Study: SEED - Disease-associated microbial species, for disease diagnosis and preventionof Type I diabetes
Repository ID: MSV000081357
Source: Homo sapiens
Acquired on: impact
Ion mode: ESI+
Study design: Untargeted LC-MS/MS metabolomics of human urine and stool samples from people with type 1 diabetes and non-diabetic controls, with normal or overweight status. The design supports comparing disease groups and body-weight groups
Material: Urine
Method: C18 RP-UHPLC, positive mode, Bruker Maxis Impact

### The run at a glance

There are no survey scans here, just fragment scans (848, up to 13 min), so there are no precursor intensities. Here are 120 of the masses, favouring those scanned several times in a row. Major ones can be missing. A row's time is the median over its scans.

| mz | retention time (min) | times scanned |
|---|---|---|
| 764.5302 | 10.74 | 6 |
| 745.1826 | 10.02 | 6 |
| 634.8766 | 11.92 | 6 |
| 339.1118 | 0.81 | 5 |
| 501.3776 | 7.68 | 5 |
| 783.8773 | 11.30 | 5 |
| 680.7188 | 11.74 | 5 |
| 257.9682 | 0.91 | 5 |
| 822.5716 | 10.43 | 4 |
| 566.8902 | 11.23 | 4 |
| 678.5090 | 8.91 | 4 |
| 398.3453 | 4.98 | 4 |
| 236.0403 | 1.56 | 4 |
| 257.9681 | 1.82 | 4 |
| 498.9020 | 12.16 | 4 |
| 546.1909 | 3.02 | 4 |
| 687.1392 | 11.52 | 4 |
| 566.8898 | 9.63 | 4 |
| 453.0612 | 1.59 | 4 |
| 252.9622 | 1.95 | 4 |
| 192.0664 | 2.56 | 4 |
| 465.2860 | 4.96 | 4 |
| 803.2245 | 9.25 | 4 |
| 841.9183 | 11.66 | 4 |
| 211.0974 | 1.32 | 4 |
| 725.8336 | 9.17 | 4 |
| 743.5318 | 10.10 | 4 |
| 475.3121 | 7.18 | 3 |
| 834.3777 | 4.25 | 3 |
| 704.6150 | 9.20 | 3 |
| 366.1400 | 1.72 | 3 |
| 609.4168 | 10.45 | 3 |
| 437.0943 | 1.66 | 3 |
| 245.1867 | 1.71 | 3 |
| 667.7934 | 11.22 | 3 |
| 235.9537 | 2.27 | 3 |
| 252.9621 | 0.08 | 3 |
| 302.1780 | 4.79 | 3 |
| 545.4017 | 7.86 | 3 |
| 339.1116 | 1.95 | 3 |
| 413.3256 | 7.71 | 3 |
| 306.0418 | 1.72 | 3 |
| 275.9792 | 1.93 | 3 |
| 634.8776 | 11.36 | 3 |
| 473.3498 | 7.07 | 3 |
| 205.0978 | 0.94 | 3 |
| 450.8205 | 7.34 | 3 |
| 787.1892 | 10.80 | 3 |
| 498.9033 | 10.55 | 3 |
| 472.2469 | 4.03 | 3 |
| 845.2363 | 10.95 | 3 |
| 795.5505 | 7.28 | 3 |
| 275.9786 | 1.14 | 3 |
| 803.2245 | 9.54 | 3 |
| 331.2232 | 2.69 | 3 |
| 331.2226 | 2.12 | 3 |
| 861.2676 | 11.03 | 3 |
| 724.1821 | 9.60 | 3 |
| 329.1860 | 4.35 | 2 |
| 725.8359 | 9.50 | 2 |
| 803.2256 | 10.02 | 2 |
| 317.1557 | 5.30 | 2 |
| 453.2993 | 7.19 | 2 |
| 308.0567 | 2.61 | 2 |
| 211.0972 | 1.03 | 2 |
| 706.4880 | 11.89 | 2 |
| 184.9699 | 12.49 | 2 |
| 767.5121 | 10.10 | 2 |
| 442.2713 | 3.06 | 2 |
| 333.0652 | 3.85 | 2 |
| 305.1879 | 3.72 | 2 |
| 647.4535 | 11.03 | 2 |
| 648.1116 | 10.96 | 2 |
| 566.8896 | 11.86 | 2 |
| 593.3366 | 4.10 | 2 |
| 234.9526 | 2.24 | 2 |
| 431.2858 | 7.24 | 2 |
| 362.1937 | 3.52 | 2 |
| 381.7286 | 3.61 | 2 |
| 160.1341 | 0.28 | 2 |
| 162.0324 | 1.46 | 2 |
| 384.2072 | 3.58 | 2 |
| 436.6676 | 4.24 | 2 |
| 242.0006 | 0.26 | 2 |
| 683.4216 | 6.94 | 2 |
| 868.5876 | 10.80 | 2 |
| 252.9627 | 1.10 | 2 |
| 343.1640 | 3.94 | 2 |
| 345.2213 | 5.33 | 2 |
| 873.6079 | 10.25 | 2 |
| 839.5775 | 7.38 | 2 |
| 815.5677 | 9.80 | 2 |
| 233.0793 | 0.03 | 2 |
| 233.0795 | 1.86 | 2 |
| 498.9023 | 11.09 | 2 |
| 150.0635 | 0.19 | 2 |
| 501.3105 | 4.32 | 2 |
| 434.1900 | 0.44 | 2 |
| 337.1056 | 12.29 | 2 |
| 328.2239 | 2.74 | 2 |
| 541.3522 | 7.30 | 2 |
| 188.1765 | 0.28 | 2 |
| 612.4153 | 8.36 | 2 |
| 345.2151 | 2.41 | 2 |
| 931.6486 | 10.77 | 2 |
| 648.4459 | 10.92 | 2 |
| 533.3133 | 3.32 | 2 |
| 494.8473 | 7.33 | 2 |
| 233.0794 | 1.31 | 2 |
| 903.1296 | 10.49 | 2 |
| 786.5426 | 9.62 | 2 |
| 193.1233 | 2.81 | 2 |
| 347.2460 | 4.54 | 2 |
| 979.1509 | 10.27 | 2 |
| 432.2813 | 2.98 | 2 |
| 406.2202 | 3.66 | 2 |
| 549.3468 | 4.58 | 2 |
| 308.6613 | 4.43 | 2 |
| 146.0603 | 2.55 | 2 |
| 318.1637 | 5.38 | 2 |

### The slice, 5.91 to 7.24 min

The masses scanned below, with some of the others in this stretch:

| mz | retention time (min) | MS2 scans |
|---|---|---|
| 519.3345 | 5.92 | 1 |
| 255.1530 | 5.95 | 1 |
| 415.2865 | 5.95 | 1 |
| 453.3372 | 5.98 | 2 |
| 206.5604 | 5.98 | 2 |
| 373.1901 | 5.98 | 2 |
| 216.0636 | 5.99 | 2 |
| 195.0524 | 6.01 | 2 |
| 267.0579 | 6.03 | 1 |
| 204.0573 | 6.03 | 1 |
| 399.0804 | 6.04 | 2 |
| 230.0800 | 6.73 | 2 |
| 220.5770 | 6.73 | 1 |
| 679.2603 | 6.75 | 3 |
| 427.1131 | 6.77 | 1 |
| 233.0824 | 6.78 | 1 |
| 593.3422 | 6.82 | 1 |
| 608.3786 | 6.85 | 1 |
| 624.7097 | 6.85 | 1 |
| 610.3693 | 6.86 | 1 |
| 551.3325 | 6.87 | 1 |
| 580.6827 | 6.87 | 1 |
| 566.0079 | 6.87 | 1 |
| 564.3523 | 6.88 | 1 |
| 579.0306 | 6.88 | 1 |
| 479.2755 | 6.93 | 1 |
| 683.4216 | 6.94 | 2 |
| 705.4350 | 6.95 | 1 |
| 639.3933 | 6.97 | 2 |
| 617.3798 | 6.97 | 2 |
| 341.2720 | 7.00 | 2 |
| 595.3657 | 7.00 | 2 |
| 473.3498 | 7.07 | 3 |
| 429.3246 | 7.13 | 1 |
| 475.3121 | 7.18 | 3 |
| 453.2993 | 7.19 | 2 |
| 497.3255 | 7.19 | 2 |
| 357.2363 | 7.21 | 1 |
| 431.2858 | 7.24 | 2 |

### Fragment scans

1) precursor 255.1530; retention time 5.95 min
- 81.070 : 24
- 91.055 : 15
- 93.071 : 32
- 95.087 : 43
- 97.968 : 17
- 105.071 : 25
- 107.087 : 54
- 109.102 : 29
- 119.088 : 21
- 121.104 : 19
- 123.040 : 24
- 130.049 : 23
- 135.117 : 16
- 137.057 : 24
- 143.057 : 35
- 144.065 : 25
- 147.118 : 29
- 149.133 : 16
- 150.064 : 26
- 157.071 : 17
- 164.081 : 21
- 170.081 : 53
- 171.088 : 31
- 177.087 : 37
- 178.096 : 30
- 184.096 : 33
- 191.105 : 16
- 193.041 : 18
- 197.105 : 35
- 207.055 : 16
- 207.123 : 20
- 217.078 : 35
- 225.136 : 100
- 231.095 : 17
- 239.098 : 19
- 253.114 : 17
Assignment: Small ions: 149.133 C11H17+, 109.102 C8H13+, 107.087 C8H11+, 95.087 C7H11+, 93.071 C7H9+. No confident formula. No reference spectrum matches.

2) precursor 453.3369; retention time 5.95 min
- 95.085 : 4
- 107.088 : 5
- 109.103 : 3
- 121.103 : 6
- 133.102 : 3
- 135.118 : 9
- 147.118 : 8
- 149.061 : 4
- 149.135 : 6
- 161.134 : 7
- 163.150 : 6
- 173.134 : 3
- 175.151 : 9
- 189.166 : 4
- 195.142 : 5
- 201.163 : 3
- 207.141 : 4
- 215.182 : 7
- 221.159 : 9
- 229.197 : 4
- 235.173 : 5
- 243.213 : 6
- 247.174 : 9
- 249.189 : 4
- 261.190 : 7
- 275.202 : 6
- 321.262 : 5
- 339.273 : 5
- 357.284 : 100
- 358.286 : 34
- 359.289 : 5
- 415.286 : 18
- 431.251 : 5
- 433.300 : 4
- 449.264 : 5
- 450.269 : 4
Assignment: Small ions: 163.150 C12H19+, 135.118 C10H15+, 121.103 C9H13+. No confident formula. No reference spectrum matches.

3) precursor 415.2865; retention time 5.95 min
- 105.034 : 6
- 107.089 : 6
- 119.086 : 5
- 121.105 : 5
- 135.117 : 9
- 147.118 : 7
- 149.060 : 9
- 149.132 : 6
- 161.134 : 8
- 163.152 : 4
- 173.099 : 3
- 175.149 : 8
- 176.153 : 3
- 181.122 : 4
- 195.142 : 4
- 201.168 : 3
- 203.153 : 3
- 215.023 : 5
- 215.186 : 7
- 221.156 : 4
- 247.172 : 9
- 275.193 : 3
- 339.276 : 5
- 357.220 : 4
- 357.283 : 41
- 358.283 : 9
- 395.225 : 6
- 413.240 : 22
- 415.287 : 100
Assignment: Ion formula probably C24H40NaO4+. Class: Steroids and steroid derivatives.
Fragment ions: 357.283 = C24H37O2+ | 247.172 = C16H23O2+ | 221.156 = C14H21O2+ | 175.149 = C13H19+ | 161.134 = C12H17+ | 149.132 = C11H17+ | 149.060 = C9H9O2+ | 147.118 = C11H15+ | 135.117 = C10H15+ | 119.086 = C9H11+ | 105.034 = C7H5O+

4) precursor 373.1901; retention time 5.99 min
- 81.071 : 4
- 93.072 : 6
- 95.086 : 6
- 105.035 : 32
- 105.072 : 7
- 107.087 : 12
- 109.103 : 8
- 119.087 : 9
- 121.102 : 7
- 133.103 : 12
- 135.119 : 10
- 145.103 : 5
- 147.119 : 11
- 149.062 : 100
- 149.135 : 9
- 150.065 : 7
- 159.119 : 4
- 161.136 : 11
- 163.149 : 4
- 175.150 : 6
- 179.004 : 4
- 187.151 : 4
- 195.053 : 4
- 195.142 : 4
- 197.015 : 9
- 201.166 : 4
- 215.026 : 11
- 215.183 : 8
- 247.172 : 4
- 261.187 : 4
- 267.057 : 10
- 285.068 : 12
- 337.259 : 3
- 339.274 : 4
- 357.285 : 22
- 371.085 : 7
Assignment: Small ions: 135.119 C10H15+, 121.102 C9H13+, 109.103 C8H13+, 107.087 C8H11+, 95.086 C7H11+, 93.072 C7H9+. No confident formula. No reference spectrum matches.

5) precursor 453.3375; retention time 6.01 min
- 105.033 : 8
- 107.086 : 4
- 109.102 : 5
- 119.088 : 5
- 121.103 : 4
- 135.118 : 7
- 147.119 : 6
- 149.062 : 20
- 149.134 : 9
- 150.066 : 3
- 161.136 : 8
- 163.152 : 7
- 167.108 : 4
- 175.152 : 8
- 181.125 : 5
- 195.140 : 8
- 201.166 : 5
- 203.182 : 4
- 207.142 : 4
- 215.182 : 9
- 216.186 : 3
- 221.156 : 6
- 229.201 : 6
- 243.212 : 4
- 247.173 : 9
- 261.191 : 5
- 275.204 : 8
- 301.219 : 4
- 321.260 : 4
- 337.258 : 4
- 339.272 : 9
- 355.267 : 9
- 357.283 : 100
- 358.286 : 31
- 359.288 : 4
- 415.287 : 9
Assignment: Small ions: 149.134 C11H17+, 135.118 C10H15+. No confident formula. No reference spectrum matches.

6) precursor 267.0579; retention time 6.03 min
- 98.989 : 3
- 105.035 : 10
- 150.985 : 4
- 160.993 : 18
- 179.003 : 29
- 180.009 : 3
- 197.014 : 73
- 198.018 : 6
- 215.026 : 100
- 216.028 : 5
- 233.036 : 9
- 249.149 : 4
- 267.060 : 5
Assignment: No confident formula. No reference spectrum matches.

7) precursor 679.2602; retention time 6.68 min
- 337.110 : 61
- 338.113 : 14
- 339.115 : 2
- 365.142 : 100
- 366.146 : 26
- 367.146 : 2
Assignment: Candidate ion formulas, none certain: C33H43O15+ 0.36. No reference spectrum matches.

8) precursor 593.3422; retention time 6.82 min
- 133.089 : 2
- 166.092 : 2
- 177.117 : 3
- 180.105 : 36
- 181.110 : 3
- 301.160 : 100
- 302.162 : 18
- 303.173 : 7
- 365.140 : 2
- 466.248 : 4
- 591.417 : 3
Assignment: C33H45N4O6+; most likely C33H44N4O6 as [M+H]+. No structure assigned. Class: Tetrapyrroles and derivatives.
Fragment ions: 466.248 = C30H32N3O2+ | 301.160 = C22H21O+
Structure candidates for C33H44N4O6 [M+H]+, most likely first: 45% Urobilinogen, CCC1=C(C)C(Cc2[nH]c(Cc3[nH]c(CC4NC(=O)C(C)=C4CC)c(C)c3CCC(=O)O)c(CCC(=O)O)c2C)NC1=O | 55% something else

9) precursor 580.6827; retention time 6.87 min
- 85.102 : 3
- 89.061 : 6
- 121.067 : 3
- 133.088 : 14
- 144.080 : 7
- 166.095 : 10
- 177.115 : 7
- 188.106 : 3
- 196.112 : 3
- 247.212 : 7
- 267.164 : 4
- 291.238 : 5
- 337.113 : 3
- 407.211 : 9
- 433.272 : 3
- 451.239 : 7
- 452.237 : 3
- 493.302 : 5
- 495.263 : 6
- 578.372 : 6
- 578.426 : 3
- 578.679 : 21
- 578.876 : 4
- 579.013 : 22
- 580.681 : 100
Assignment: Small ions: 89.061 C4H9O2+, 85.102 C6H13+. No confident formula. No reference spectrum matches.

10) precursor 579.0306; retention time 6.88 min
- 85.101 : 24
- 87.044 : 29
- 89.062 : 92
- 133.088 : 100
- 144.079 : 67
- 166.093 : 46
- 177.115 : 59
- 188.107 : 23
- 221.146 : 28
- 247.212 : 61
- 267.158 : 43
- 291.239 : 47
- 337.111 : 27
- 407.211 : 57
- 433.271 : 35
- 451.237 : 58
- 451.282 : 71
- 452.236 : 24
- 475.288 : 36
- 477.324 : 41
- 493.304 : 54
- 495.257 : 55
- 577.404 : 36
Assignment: Small ions: 89.062 C4H9O2+, 87.044 C4H7O2+, 85.101 C6H13+. No confident formula. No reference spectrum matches.

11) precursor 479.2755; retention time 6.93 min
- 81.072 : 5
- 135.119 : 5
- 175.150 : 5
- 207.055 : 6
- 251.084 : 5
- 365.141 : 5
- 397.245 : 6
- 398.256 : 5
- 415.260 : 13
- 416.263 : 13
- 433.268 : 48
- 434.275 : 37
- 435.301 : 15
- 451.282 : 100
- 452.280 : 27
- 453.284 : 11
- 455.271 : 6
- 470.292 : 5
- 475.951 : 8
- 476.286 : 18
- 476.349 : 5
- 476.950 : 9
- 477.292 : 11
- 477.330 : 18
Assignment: Losses from the precursor: CO to 451.282, CH2O2 to 433.268, CH2O2 + H2O to 415.260. Candidate ion formulas, none certain: C25H39N2O7+ 0.37. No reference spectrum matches.

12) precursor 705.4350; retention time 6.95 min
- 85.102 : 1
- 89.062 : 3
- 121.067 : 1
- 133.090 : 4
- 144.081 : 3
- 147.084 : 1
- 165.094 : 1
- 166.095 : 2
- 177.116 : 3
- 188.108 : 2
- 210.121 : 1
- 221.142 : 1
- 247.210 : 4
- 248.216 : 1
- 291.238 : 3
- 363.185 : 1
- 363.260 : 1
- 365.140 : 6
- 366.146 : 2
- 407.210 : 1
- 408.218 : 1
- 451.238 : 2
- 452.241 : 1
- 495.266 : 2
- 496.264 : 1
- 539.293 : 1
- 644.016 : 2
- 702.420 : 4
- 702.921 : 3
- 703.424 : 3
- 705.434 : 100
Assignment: Small ions: 89.062 C4H9O2+, 85.102 C6H13+. No confident formula. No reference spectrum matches.

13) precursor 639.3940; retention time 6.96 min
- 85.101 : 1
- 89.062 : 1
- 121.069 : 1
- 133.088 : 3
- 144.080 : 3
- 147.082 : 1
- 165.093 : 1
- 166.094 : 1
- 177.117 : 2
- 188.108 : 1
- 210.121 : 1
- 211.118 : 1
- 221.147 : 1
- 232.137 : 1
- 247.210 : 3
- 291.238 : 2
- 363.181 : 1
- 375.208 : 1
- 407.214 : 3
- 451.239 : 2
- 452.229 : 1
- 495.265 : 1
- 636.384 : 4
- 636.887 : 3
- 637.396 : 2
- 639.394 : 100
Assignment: Small ions: 89.062 C4H9O2+, 85.101 C6H13+. No confident formula. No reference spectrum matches.

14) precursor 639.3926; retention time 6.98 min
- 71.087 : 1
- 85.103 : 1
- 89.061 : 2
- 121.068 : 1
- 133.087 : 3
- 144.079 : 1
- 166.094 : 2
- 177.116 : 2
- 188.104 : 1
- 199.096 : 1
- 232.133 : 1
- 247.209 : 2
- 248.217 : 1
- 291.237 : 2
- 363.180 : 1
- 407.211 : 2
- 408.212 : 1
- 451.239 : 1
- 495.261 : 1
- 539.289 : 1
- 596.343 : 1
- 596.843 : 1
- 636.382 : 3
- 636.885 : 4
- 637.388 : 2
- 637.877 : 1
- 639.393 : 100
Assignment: Small ions: 89.061 C4H9O2+, 85.103 C6H13+, 71.087 C5H11+. No confident formula. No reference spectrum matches.

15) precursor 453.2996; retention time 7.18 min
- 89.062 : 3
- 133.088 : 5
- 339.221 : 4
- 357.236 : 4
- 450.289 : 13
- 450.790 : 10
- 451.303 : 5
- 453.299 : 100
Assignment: Ion formula C27H42NaO4+; adduct and structure open. Another ion of the same compound would help confirm this.

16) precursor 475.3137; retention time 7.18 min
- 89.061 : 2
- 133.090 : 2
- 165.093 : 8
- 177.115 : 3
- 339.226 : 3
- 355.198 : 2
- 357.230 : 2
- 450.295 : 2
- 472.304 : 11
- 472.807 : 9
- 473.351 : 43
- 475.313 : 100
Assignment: Ion formula probably C27H43N2O5+. This spectrum alone may not be enough to confirm it.

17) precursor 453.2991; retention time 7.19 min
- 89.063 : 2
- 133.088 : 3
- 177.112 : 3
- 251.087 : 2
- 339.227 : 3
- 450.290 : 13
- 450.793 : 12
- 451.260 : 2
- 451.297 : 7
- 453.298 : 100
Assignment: Ion formula C27H42NaO4+; adduct and structure open. Another ion of the same compound would help confirm this.

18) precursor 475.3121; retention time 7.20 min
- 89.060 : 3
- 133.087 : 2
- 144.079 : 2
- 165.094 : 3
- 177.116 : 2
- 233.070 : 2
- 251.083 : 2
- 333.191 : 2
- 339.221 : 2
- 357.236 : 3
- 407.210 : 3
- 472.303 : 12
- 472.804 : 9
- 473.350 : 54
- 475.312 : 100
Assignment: Ion formula probably C27H43N2O5+. This spectrum alone may not be enough to confirm it.

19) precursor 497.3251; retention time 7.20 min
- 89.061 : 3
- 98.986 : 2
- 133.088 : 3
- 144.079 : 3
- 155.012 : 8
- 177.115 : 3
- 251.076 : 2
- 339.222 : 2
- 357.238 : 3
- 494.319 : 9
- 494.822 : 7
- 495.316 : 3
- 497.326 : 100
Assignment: Ion formula probably C24H50O8P+.

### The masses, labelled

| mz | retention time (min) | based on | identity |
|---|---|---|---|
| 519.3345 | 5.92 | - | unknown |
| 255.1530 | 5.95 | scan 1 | unknown |
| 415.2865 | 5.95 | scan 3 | tentatively C24H40NaO4+ |
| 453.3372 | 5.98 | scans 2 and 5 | unknown |
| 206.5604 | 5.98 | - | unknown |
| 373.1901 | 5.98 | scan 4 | unknown |
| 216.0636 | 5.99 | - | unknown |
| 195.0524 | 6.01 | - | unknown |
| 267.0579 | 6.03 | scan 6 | unknown |
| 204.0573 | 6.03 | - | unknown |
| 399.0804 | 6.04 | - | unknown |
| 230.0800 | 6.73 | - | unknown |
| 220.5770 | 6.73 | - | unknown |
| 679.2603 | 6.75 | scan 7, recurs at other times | unknown (perhaps background, or a peak's tail) |
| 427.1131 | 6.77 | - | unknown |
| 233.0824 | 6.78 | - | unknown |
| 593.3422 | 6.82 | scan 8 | probably C33H44N4O6 [M+H]+ |
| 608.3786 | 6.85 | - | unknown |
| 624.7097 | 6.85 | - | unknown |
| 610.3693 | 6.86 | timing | probably [M+NH4]+ of the molecule that gives 593.3422 (C33H44N4O6) |
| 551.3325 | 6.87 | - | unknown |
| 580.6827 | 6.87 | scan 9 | unknown |
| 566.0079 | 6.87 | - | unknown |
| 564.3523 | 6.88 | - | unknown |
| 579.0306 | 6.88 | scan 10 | unknown |
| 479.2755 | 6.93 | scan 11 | unknown |
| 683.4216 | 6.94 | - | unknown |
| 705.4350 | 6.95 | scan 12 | unknown |
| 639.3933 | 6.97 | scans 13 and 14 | unknown |
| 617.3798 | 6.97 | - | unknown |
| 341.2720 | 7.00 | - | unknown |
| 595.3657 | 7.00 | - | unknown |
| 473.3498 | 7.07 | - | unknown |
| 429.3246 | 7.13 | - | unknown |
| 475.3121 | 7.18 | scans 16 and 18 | tentatively C27H43N2O5+ |
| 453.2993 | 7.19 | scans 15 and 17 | probably C27H42NaO4+, in a PEG-type series, so probably a contaminant |
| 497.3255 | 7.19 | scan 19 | tentatively C24H50O8P+, in a PEG-type series, so probably a contaminant |
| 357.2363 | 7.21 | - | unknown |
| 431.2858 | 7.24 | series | probably an ethoxylated polymer, one of a series 44.026 Da apart in neutral mass |

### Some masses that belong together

- At 6.82 min, 2 masses probably come from one molecule, C33H44N4O6: 593.3422 [M+H]+ and 610.3693 [M+NH4]+.